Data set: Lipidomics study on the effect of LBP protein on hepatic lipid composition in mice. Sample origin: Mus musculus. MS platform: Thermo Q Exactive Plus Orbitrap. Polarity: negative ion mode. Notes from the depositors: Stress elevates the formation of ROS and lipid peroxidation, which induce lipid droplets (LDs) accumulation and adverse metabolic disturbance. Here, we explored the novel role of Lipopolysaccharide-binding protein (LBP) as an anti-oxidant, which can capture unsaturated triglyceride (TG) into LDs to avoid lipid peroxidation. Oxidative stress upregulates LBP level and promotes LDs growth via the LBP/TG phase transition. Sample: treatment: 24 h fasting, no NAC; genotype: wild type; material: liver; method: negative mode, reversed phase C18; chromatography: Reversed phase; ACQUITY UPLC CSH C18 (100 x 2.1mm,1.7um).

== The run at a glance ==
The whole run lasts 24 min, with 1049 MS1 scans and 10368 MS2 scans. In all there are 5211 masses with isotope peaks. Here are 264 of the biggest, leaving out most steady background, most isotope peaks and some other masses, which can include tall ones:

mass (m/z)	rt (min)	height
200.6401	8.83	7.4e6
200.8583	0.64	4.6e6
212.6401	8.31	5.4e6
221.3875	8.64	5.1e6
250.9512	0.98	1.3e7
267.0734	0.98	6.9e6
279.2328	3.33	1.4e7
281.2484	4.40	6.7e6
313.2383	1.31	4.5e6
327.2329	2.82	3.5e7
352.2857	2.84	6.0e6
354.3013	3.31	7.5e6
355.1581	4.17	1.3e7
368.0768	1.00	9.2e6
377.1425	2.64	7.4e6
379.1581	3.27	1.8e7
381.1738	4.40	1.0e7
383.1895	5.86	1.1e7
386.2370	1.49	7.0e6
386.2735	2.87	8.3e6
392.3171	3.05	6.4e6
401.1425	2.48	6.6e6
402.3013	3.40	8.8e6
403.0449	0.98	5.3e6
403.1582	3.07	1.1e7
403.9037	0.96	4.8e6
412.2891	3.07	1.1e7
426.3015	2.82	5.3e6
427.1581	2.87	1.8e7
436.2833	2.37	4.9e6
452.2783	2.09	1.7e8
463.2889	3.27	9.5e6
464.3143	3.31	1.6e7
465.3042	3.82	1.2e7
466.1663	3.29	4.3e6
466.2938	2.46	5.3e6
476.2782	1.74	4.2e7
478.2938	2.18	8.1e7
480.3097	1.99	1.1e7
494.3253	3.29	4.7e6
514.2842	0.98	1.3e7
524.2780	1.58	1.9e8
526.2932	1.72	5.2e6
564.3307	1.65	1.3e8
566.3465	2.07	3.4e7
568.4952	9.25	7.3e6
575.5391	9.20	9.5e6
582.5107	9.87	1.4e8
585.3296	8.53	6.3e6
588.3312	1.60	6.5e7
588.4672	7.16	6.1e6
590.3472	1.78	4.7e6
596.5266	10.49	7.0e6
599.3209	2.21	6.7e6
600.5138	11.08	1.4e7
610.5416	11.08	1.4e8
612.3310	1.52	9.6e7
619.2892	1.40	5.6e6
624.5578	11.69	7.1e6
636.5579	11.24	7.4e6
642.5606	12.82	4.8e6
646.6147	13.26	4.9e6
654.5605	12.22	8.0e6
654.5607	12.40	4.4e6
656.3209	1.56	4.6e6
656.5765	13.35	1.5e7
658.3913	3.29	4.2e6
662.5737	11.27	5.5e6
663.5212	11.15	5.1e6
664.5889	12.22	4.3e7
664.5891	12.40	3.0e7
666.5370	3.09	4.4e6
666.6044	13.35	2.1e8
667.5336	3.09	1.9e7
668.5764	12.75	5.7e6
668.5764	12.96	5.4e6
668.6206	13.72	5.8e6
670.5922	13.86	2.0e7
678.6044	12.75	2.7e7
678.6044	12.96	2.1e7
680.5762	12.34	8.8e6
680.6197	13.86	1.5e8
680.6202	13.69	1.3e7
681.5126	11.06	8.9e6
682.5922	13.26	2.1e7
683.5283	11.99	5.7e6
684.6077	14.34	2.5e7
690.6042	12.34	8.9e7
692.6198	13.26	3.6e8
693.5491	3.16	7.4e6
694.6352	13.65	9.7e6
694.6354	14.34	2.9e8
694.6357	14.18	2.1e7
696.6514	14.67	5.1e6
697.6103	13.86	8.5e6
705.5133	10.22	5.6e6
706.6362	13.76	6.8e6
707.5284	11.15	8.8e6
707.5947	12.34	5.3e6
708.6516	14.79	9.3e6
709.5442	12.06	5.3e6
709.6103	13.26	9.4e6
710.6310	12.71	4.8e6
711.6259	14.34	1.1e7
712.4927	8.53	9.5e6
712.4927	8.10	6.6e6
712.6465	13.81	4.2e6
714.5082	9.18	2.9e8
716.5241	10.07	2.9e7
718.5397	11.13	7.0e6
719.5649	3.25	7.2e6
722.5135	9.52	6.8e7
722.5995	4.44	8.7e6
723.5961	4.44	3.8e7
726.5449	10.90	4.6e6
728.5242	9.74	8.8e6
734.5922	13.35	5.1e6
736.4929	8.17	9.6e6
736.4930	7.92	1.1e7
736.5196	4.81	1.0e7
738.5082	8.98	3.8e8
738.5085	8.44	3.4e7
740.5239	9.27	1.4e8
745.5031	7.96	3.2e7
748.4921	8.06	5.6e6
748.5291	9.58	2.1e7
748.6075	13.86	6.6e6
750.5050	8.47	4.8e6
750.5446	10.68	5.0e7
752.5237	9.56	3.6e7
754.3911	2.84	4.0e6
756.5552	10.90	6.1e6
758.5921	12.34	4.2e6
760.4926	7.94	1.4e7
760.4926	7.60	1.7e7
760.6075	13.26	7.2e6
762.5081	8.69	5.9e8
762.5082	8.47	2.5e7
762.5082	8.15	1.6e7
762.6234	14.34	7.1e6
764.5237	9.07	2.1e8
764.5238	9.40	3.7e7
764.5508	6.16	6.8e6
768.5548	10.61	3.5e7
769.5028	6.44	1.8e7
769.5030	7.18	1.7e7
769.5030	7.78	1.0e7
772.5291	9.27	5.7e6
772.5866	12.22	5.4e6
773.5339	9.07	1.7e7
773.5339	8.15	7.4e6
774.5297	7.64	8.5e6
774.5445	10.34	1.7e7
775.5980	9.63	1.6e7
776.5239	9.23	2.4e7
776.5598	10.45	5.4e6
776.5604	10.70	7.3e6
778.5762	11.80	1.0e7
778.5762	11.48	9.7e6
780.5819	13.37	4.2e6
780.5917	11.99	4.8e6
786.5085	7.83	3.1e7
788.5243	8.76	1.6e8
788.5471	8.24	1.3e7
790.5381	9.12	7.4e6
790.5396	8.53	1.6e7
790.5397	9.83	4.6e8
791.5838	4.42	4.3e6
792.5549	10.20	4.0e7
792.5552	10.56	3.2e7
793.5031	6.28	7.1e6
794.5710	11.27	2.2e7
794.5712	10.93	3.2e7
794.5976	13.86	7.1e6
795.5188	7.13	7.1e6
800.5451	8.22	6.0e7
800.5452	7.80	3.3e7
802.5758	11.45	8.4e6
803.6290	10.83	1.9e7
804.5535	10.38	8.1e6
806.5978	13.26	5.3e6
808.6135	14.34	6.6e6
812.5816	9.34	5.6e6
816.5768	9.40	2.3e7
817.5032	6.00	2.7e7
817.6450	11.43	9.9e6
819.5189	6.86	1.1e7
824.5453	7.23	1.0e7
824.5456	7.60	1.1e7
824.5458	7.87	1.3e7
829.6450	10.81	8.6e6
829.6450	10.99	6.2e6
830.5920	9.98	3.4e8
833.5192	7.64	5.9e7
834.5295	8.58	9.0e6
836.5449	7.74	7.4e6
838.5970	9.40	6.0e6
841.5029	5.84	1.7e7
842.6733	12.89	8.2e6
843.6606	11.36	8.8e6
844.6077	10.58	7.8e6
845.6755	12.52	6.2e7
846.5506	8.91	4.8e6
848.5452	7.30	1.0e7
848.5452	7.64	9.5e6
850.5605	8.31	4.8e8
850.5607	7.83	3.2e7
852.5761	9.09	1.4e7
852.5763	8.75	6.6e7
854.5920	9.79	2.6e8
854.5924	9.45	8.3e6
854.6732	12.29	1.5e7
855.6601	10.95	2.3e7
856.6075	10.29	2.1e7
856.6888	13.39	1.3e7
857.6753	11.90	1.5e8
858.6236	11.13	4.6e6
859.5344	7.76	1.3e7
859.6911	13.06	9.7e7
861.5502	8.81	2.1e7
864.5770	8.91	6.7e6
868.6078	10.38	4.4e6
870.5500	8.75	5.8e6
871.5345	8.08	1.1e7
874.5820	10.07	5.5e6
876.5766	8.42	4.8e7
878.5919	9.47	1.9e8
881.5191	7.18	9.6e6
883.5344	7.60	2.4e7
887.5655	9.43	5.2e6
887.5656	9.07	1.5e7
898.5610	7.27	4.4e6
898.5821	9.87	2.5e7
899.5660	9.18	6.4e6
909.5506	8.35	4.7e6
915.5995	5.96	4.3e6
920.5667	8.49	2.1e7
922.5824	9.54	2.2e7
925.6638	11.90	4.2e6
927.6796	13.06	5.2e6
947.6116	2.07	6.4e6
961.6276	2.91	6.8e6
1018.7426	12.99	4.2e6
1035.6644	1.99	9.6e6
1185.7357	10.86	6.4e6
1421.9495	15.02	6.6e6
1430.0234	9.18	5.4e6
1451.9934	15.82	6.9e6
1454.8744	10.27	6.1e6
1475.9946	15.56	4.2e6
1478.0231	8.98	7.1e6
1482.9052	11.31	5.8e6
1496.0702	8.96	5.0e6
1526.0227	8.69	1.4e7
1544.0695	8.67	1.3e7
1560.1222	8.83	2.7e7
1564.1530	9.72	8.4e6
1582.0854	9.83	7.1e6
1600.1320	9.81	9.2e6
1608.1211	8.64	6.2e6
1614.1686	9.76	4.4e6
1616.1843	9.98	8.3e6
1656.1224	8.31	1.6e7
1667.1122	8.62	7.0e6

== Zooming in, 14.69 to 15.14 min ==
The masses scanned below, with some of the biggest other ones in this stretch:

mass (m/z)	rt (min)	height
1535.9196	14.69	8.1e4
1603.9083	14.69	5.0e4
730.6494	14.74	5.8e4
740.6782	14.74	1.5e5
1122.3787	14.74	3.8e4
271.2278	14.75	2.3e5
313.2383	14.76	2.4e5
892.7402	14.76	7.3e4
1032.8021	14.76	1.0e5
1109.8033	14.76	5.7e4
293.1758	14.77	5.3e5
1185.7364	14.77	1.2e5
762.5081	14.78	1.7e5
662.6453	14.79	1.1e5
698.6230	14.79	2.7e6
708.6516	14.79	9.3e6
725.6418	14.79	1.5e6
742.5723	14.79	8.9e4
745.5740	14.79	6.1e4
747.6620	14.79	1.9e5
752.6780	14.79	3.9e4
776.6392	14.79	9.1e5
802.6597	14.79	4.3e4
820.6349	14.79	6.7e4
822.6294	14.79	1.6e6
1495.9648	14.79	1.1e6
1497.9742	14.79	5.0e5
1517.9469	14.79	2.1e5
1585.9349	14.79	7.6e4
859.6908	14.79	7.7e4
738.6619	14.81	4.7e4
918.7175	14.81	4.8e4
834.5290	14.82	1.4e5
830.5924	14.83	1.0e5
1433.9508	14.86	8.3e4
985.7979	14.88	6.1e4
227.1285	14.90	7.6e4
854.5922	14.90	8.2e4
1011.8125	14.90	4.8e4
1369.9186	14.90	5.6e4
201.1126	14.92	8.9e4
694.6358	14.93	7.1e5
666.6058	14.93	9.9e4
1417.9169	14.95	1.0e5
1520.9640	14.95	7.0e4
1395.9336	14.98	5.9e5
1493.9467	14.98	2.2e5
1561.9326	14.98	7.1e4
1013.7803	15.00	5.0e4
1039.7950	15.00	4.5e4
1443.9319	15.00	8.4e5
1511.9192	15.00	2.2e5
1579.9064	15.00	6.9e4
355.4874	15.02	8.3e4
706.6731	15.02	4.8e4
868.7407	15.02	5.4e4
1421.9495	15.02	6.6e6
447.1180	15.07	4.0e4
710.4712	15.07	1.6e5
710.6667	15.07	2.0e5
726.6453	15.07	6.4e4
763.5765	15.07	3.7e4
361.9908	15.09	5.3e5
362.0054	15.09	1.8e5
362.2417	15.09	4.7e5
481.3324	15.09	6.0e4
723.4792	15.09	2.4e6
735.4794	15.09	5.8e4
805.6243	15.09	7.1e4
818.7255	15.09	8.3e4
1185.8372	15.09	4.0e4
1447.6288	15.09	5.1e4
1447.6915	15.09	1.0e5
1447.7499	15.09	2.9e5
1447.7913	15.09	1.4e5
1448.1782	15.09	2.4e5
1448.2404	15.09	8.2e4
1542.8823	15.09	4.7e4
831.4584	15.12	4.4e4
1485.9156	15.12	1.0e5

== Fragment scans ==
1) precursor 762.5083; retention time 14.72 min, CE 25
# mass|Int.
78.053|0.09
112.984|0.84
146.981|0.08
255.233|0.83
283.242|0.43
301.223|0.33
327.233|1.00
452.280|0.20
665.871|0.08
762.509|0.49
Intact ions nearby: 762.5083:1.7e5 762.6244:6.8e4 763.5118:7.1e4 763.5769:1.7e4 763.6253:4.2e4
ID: Lipid PE 38:6 (C43H74NO8P, [M-H]-); chains and positions are not fixed.
Fragment ions:
255.233 = C16H31O2-
327.233 = C22H31O2-
452.280 = C28H38NO4-
762.509 = C43H73NO8P- precursor

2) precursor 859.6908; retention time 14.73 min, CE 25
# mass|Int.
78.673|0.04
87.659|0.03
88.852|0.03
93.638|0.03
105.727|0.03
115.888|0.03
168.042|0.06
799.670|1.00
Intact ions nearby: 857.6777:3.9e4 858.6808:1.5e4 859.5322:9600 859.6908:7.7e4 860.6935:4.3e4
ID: Ion C48H96N2O8P-, likely [M+CH3COO]- of C46H93N2O6P; structure open. Likely class: Organic phosphoric acids and derivatives.
Fragment ions:
168.042 = C4H11NO4P-
799.670 = C46H92N2O6P- loss of C2H4O2

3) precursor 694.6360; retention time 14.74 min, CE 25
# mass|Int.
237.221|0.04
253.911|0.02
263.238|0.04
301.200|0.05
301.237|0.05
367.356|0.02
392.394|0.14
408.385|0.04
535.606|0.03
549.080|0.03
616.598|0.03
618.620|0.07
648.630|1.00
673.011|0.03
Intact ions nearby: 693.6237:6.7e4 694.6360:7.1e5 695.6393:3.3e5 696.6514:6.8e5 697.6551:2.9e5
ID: Ion formula C43H84NO5-; adduct and structure open. Likely class: Sphingolipids.
Fragment ions:
618.620 = C41H80NO2- loss of C2H4O3
648.630 = C42H82NO3- loss of CH2O2

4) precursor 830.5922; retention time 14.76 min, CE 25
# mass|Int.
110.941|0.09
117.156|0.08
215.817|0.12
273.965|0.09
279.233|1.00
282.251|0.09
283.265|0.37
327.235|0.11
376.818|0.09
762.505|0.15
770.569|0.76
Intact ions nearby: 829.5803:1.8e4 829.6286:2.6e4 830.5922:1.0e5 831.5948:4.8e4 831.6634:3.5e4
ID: phosphatidylcholine; PC 18:0_18:2; C44H84NO8P; [M+HCOO]-. Chain lengths come from the fragments; sn-positions and double-bond positions are open.
Fragment ions:
279.233 = C18H31O2-
283.265 = C18H35O2-
770.569 = C43H81NO8P- loss of C2H4O2

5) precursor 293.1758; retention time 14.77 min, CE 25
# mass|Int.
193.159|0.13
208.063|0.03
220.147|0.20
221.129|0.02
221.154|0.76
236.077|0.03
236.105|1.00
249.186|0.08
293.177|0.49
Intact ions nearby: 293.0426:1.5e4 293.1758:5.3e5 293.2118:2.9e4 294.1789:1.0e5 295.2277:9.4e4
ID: Ion formula C17H25O4-; adduct and structure open.
Fragment ions:
193.159 = C13H21O-
220.147 = C14H20O2-•
221.154 = C14H21O2- loss of C3H4O2
236.105 = C13H16O4-•
249.186 = C16H25O2- loss of CO2
293.177 = C17H25O4- precursor

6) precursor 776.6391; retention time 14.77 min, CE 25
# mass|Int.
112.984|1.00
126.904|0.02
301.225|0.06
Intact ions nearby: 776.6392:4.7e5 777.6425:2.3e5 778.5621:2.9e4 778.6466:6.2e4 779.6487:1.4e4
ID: Likely the lipid Cer 43:1;O2 (C43H85NO3, [M+CF3COO]-). Another ion of the same compound would help confirm this.
Fragment ions:
112.984 = C2F3O2-

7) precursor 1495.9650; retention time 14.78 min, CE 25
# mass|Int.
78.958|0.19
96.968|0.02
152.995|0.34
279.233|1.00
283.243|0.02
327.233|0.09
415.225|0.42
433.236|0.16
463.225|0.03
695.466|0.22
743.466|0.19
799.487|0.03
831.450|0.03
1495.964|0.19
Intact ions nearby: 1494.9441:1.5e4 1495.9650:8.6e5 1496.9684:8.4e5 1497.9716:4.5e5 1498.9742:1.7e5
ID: Ion C85H141O17P2-, likely [M-H]- of C85H142O17P2; structure open. Likely class: Glycerophospholipids.
Fragment ions:
152.995 = C3H6O5P-
279.233 = C18H31O2-
327.233 = C22H31O2-
415.225 = C21H36O6P-
433.236 = C21H38O7P-
1495.964 = C85H141O17P2- precursor

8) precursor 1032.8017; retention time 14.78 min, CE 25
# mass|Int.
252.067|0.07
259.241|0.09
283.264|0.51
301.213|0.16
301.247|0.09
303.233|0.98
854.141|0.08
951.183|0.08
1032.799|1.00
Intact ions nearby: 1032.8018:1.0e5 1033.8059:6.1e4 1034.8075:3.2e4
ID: Ion C61H111NO9P-, likely [M-H]- of C61H112NO9P; structure open. Likely class: Glycerophospholipids.
Fragment ions:
283.264 = C18H35O2-
303.233 = C20H31O2-
1032.799 = C61H111NO9P- precursor

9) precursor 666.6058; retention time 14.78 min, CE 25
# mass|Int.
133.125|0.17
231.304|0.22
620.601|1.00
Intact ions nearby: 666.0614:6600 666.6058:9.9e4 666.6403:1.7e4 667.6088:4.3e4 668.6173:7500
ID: Ion formula C41H80NO5-; adduct and structure open. This scan alone may not settle the call.

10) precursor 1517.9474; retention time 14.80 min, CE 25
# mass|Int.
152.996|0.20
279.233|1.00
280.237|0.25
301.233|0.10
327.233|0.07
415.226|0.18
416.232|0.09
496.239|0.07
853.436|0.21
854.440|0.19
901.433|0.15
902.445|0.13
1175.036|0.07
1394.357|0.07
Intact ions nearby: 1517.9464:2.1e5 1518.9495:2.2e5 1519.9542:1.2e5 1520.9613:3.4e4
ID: Appears at about the same time as scan 7, and together they fit one molecule, C85H142O17P2, as [M-H]- there and [M+Na-2H]- here. Likely the lipid CL 76:12 (C85H142O17P2, [M+Na-2H]-). Another ion of the same compound would help confirm this.
Fragment ions:
279.233 = C18H31O2-
327.233 = C22H31O2-

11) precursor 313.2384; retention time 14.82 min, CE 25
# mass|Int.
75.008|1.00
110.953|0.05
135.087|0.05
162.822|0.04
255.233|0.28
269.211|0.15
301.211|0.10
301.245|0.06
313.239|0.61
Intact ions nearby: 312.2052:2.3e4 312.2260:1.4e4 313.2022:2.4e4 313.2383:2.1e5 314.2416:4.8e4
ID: Ion C18H33O4-, likely [M-H]- of C18H34O4; structure open.

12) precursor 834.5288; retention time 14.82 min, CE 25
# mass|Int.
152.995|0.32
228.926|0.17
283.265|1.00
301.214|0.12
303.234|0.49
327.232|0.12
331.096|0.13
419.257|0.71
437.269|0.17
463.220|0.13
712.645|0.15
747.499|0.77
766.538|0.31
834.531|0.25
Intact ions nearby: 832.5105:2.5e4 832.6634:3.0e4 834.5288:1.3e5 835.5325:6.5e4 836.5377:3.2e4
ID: phosphatidylserine; PS 18:0_22:6; C46H78NO10P; [M-H]-. Chain lengths come from the fragments; sn-positions and double-bond positions are open.
Fragment ions:
152.995 = C3H6O5P-
228.926 = C2NO10P-•
303.234 = C20H31O2-
327.232 = C22H31O2-
331.096 = C14H20O7P-
419.257 = C21H40O6P-
437.269 = C28H37O4-
834.531 = C46H77NO10P- precursor

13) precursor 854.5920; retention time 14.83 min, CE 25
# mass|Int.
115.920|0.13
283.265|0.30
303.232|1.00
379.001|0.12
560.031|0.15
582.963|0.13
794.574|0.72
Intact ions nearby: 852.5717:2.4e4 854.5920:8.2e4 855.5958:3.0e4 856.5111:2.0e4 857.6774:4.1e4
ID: Fragments are those of a phosphatidylcholine. Mass fits PC 18:0_20:4, C46H84NO8P, as [M+HCOO]-. Double-bond positions are not determined.
Fragment ions:
283.265 = C18H35O2-
303.232 = C20H31O2-

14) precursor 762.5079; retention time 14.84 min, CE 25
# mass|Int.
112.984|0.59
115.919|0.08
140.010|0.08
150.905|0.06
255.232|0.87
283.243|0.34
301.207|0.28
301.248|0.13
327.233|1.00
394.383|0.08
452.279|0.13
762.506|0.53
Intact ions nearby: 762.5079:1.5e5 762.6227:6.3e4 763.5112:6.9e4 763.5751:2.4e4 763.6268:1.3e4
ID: Level 3: PE 16:0_22:6 | C43H74NO8P | [M-H]-.
Fragment ions:
255.232 = C16H31O2-
283.243 = C21H31-
327.233 = C22H31O2-
762.506 = C43H73NO8P- precursor

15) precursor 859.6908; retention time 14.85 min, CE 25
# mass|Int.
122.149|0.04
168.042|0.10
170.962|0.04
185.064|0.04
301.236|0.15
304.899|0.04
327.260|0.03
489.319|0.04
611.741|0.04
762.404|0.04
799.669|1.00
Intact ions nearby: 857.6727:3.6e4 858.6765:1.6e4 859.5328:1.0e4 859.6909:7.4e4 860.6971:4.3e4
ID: SM 42:1;O2, C47H95N2O6P, [M+HCOO]-; sphingomyelin by its class-specific fragments.
Fragment ions:
168.042 = C4H11NO4P-
799.669 = C46H92N2O6P- loss of C2H4O2

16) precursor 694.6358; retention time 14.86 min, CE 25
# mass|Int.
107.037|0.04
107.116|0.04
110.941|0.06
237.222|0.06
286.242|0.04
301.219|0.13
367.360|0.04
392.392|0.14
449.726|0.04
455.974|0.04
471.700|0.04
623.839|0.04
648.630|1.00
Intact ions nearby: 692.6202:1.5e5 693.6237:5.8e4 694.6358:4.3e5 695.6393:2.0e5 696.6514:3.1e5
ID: Ion formula C43H84NO5-; adduct and structure open. Likely class: Sphingolipids. This scan alone may not settle the call.
Fragment ions:
237.222 = C16H29O-
648.630 = C42H82NO3- loss of CH2O2

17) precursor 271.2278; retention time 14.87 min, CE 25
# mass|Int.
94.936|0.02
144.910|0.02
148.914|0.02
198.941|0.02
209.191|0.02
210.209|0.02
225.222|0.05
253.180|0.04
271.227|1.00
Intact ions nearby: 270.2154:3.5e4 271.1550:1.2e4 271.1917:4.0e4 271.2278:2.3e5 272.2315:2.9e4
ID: Ion formula probably C16H31O3-.

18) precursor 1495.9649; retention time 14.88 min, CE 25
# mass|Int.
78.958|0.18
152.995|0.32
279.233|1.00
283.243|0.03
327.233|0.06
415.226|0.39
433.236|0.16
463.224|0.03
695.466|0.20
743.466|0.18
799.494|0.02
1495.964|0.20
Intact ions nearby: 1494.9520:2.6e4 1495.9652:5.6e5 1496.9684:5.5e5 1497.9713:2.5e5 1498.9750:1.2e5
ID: Elutes with scan 10, and the two masses fit one molecule, C85H142O17P2, as [M+Na-2H]- there and [M-H]- here. That would make the ion C85H141O17P2-.
Fragment ions:
152.995 = C3H6O5P-
279.233 = C18H31O2-
327.233 = C22H31O2-
415.226 = C21H36O6P-
433.236 = C21H38O7P-
1495.964 = C85H141O17P2- precursor

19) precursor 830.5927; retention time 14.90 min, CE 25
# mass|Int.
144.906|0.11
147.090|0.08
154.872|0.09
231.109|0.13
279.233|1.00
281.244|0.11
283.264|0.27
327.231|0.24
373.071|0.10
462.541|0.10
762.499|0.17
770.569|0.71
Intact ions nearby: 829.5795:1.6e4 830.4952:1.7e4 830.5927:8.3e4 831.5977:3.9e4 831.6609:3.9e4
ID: Fragments are those of a phosphatidylcholine. Mass fits PC 18:0_18:2, C44H84NO8P, as [M+HCOO]-. Double-bond positions are not determined.
Fragment ions:
279.233 = C18H31O2-
283.264 = C18H35O2-
327.231 = C15H36O5P-
770.569 = C43H81NO8P- loss of C2H4O2

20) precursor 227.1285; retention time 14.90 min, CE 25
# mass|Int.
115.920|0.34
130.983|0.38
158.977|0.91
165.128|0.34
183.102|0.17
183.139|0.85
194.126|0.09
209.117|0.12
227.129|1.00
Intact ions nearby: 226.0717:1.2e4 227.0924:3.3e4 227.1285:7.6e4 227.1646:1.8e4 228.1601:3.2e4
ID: Ion formula C12H19O4-; adduct and structure open.

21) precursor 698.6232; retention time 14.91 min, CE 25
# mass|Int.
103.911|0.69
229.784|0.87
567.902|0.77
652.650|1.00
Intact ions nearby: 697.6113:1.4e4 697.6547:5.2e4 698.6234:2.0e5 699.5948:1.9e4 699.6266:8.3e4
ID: Elutes with scan 6, and the two masses fit one molecule, C43H85NO3, as [M+CF3COO]- there and [M+Cl]- here. Going by this scan only: Likely inorganic or metal-containing ion.

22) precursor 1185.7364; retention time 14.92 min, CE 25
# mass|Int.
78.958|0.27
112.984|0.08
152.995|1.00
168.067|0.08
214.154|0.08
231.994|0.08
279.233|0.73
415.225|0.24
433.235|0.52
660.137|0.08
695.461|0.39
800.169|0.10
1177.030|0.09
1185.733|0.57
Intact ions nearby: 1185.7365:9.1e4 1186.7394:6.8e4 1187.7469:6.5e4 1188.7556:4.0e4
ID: Ion C63H111O16P2-, likely [M-H]- of C63H112O16P2; structure open. Likely class: Glycerophospholipids.
Fragment ions:
152.995 = C3H6O5P-
279.233 = C18H31O2-
415.225 = C21H36O6P-
433.235 = C21H38O7P-
695.461 = C32H73O11P2-
1185.733 = C63H111O16P2- precursor
Possible structures for C63H112O16P2 [M-H]- (probability):
CCCCCC=CCC=CCCCCCCCC(=O)OCC(O)COP(=O)(O)OCC(O)COP(=O)(O)OCC(COC(=O)CCCCCCCC=CCC=CCCCCC)OC(=O)CCCCCCCC=CCC=CCCCCC: 43%
1,2,2'-trilinoleoyl-,1'-monolysocardiolipin, CCCCCC=CCC=CCCCCCCCC(=O)OCC(COP(=O)(O)OCC(O)COP(=O)(O)OCC(CO)OC(=O)CCCCCCCC=CCC=CCCCCC)OC(=O)CCCCCCCC=CCC=CCCCCC: 15%
none of these: 42%

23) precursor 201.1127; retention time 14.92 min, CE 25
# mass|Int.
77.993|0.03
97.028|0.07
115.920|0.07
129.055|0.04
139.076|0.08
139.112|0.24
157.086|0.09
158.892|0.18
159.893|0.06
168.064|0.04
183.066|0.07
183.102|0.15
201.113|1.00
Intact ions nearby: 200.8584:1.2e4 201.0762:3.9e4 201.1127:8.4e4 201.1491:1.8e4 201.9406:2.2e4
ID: Ion formula C10H17O4-; adduct and structure open. Likely class: Fatty Acyls.
Fragment ions:
129.055 = C6H9O3- loss of C4H8O
139.076 = C8H11O2- loss of C2H6O2
139.112 = C9H15O- loss of CH2O3
157.086 = C8H13O3- loss of C2H4O
183.102 = C10H15O3- loss of H2O
201.113 = C10H17O4- precursor

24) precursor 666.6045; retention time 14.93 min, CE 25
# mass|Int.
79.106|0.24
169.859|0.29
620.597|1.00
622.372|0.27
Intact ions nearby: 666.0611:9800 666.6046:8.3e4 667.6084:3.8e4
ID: Ion formula C41H80NO5-; adduct and structure open. Likely class: Sphingolipids.
Fragment ions:
620.597 = C40H78NO3- loss of CH2O2

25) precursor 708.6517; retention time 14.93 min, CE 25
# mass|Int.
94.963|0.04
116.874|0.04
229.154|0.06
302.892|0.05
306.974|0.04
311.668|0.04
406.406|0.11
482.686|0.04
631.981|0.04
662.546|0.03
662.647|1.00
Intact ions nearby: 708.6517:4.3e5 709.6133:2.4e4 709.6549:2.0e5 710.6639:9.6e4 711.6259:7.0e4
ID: Elutes with scan 6, and the two masses fit one molecule, C43H85NO3, as [M+CF3COO]- there and [M+HCOO]- here. That would make the ion C44H86NO5-.
Fragment ions:
406.406 = C27H52NO-
662.647 = C43H84NO3- loss of CH2O2

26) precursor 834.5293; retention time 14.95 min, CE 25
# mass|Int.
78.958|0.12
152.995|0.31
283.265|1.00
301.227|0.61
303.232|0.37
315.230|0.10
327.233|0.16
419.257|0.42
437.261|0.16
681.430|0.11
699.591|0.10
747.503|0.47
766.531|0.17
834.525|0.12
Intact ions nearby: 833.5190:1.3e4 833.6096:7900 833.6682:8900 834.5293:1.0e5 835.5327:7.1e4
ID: Ion formula C46H77NO10P-; adduct and structure open. Likely class: Glycerophospholipids.
Fragment ions:
152.995 = C3H6O5P-
283.265 = C18H35O2-
327.233 = C22H31O2-
419.257 = C21H40O6P-
834.525 = C46H77NO10P- precursor

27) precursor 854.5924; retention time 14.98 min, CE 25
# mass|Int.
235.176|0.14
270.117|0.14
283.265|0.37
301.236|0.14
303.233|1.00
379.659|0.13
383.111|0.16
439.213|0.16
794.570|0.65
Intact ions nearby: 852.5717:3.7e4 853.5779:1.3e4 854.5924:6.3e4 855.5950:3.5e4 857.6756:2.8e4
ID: phosphatidylcholine; PC 18:0_20:4; C46H84NO8P; [M+HCOO]-. Chain lengths come from the fragments; sn-positions and double-bond positions are open.
Fragment ions:
303.233 = C20H31O2-
383.111 = C14H24O10P-
439.213 = C26H31O6-
794.570 = C45H81NO8P- loss of C2H4O2

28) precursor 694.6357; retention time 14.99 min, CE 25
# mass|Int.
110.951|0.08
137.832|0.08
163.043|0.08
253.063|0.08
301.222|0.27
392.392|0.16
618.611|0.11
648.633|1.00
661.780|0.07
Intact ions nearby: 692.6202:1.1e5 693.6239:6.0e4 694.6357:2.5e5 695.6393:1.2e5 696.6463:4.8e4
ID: Ion formula C43H84NO5-; adduct and structure open. This scan alone may not settle the call.

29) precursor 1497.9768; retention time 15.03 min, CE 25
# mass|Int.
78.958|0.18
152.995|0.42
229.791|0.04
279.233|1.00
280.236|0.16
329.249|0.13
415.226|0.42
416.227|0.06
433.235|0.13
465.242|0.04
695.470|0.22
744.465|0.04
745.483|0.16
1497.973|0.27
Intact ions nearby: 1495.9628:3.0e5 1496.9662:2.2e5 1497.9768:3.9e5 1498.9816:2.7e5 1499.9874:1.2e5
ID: Ion formula probably C85H141O17P2-. What was isolated is the M+2 isotope of that ion.

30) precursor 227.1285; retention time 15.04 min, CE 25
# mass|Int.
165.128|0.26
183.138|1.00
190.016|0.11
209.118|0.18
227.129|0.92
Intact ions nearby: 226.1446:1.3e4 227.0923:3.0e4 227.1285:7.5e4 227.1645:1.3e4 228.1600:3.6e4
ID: Tentatively the lipid FA 12:2;O2 (C12H20O4, [M-H]-).
Fragment ions:
165.128 = C11H17O- loss of CH2O3
183.138 = C11H19O2- loss of CO2
209.118 = C12H17O3- loss of H2O
227.129 = C12H19O4- precursor

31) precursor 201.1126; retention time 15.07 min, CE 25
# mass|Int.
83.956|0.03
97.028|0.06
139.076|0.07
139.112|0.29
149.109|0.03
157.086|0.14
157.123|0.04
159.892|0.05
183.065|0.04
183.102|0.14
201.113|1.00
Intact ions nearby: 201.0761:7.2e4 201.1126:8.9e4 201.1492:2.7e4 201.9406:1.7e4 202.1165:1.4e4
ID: Ion formula probably C10H17O4-. The spectrum may be mixed.
Fragment ions:
139.076 = C8H11O2- loss of C2H6O2
139.112 = C9H15O- loss of CH2O3
157.086 = C8H13O3- loss of C2H4O
157.123 = C9H17O2- loss of CO2
183.102 = C10H15O3- loss of H2O
201.113 = C10H17O4- precursor

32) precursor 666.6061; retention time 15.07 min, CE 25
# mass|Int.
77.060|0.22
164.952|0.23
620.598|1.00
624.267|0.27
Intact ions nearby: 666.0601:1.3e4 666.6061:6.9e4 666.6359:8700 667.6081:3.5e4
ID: Ion formula C41H80NO5-; adduct and structure open. This scan alone may not settle the call.
Fragment ions:
77.060 = C3H9O2-
620.598 = C40H78NO3- loss of CH2O2

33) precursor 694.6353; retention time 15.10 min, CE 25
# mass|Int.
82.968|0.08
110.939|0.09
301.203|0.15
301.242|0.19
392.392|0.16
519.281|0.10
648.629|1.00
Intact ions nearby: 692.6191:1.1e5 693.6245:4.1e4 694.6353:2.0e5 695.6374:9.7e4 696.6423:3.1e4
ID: Ion formula C43H84NO5-; adduct and structure open. Likely class: Sphingolipids.
Fragment ions:
648.629 = C42H82NO3- loss of CH2O2

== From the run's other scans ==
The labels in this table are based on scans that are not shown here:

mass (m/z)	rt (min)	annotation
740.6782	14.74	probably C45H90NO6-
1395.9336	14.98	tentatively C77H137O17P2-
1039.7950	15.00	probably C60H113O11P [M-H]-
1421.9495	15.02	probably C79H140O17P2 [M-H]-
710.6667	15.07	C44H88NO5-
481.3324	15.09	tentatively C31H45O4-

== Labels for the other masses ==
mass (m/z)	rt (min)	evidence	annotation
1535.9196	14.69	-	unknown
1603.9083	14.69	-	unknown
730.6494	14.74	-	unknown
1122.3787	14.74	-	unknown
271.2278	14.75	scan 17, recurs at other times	tentatively C16H31O3- (perhaps background, or a peak's tail)
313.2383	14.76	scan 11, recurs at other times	probably C18H34O4 [M-H]- (perhaps background, or a peak's tail)
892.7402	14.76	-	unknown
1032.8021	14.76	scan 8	probably C61H112NO9P [M-H]-
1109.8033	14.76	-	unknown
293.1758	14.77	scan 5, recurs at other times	C17H25O4- (perhaps background, or a peak's tail)
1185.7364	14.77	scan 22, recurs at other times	probably C63H112O16P2 [M-H]- (perhaps background, or a peak's tail)
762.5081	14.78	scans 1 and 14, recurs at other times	PE 38:6, C43H74NO8P [M-H]- (perhaps background, or a peak's tail)
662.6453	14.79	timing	probably [M-H]- of the molecule that gives 776.6392 (likely Cer 43:1;O2)
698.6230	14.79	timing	probably [M+Cl]- of the molecule that gives 776.6392 (likely Cer 43:1;O2)
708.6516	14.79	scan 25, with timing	probably [M+HCOO]- of the molecule that gives 776.6392 (likely Cer 43:1;O2)
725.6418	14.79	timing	probably [M+NO3]- of the molecule that gives 776.6392 (likely Cer 43:1;O2)
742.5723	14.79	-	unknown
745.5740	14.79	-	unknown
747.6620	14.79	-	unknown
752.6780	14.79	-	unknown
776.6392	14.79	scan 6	likely Cer 43:1;O2, C43H85NO3 [M+CF3COO]-
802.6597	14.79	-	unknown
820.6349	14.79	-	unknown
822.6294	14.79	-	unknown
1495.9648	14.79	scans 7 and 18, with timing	probably [M-H]- of the molecule that gives 1517.9469 (likely CL 76:12)
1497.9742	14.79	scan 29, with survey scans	probably an isotope peak of 1495.9648
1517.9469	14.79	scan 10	likely CL 76:12, C85H142O17P2 [M+Na-2H]-
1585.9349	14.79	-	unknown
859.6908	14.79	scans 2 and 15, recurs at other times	SM 42:1;O2, C47H95N2O6P [M+HCOO]- (perhaps background, or a peak's tail)
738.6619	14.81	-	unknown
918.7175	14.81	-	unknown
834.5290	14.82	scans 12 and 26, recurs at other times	PS 18:0_22:6, C46H78NO10P [M-H]- (perhaps background, or a peak's tail)
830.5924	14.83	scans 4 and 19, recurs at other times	PC 18:0_18:2, C44H84NO8P [M+HCOO]- (perhaps background, or a peak's tail)
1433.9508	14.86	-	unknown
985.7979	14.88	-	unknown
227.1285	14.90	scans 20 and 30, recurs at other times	tentatively FA 12:2;O2, C12H20O4 [M-H]- (perhaps background, or a peak's tail)
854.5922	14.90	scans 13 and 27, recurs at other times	PC 18:0_20:4, C46H84NO8P [M+HCOO]- (perhaps background, or a peak's tail)
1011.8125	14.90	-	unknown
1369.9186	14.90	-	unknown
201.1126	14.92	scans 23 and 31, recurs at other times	C10H17O4- (perhaps background, or a peak's tail)
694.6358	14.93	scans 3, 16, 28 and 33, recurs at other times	C43H84NO5- (perhaps background, or a peak's tail)
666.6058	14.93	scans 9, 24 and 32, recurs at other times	probably C41H80NO5- (perhaps background, or a peak's tail)
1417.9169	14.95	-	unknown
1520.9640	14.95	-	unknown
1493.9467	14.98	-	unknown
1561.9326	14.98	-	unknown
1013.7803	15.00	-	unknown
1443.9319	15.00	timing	probably [M+Na-2H]- of the molecule that gives 1421.9495 (C79H140O17P2)
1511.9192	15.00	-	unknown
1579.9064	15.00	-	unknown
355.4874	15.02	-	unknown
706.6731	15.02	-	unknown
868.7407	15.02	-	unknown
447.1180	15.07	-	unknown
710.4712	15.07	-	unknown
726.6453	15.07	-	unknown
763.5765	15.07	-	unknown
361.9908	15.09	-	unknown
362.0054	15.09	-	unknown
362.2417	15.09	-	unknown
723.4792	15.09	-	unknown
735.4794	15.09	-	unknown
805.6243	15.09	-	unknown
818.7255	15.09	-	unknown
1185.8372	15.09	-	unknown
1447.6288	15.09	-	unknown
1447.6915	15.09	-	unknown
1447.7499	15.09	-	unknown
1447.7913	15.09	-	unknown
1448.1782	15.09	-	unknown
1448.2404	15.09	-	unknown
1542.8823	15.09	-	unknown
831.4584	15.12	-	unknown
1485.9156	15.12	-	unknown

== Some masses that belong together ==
- At 14.79 min, 5 masses probably come from one molecule, likely Cer 43:1;O2 (C43H85NO3): 776.6392 [M+CF3COO]-, 662.6453 [M-H]-, 708.6516 [M+HCOO]-, 698.6230 [M+Cl]- and 725.6418 [M+NO3]-.
- At 14.79 min, 2 masses probably come from one molecule, likely CL 76:12 (C85H142O17P2): 1517.9469 [M+Na-2H]- and 1495.9648 [M-H]-.
- At 15.02 min, 2 masses probably come from one molecule, C79H140O17P2: 1421.9495 [M-H]- and 1443.9319 [M+Na-2H]-.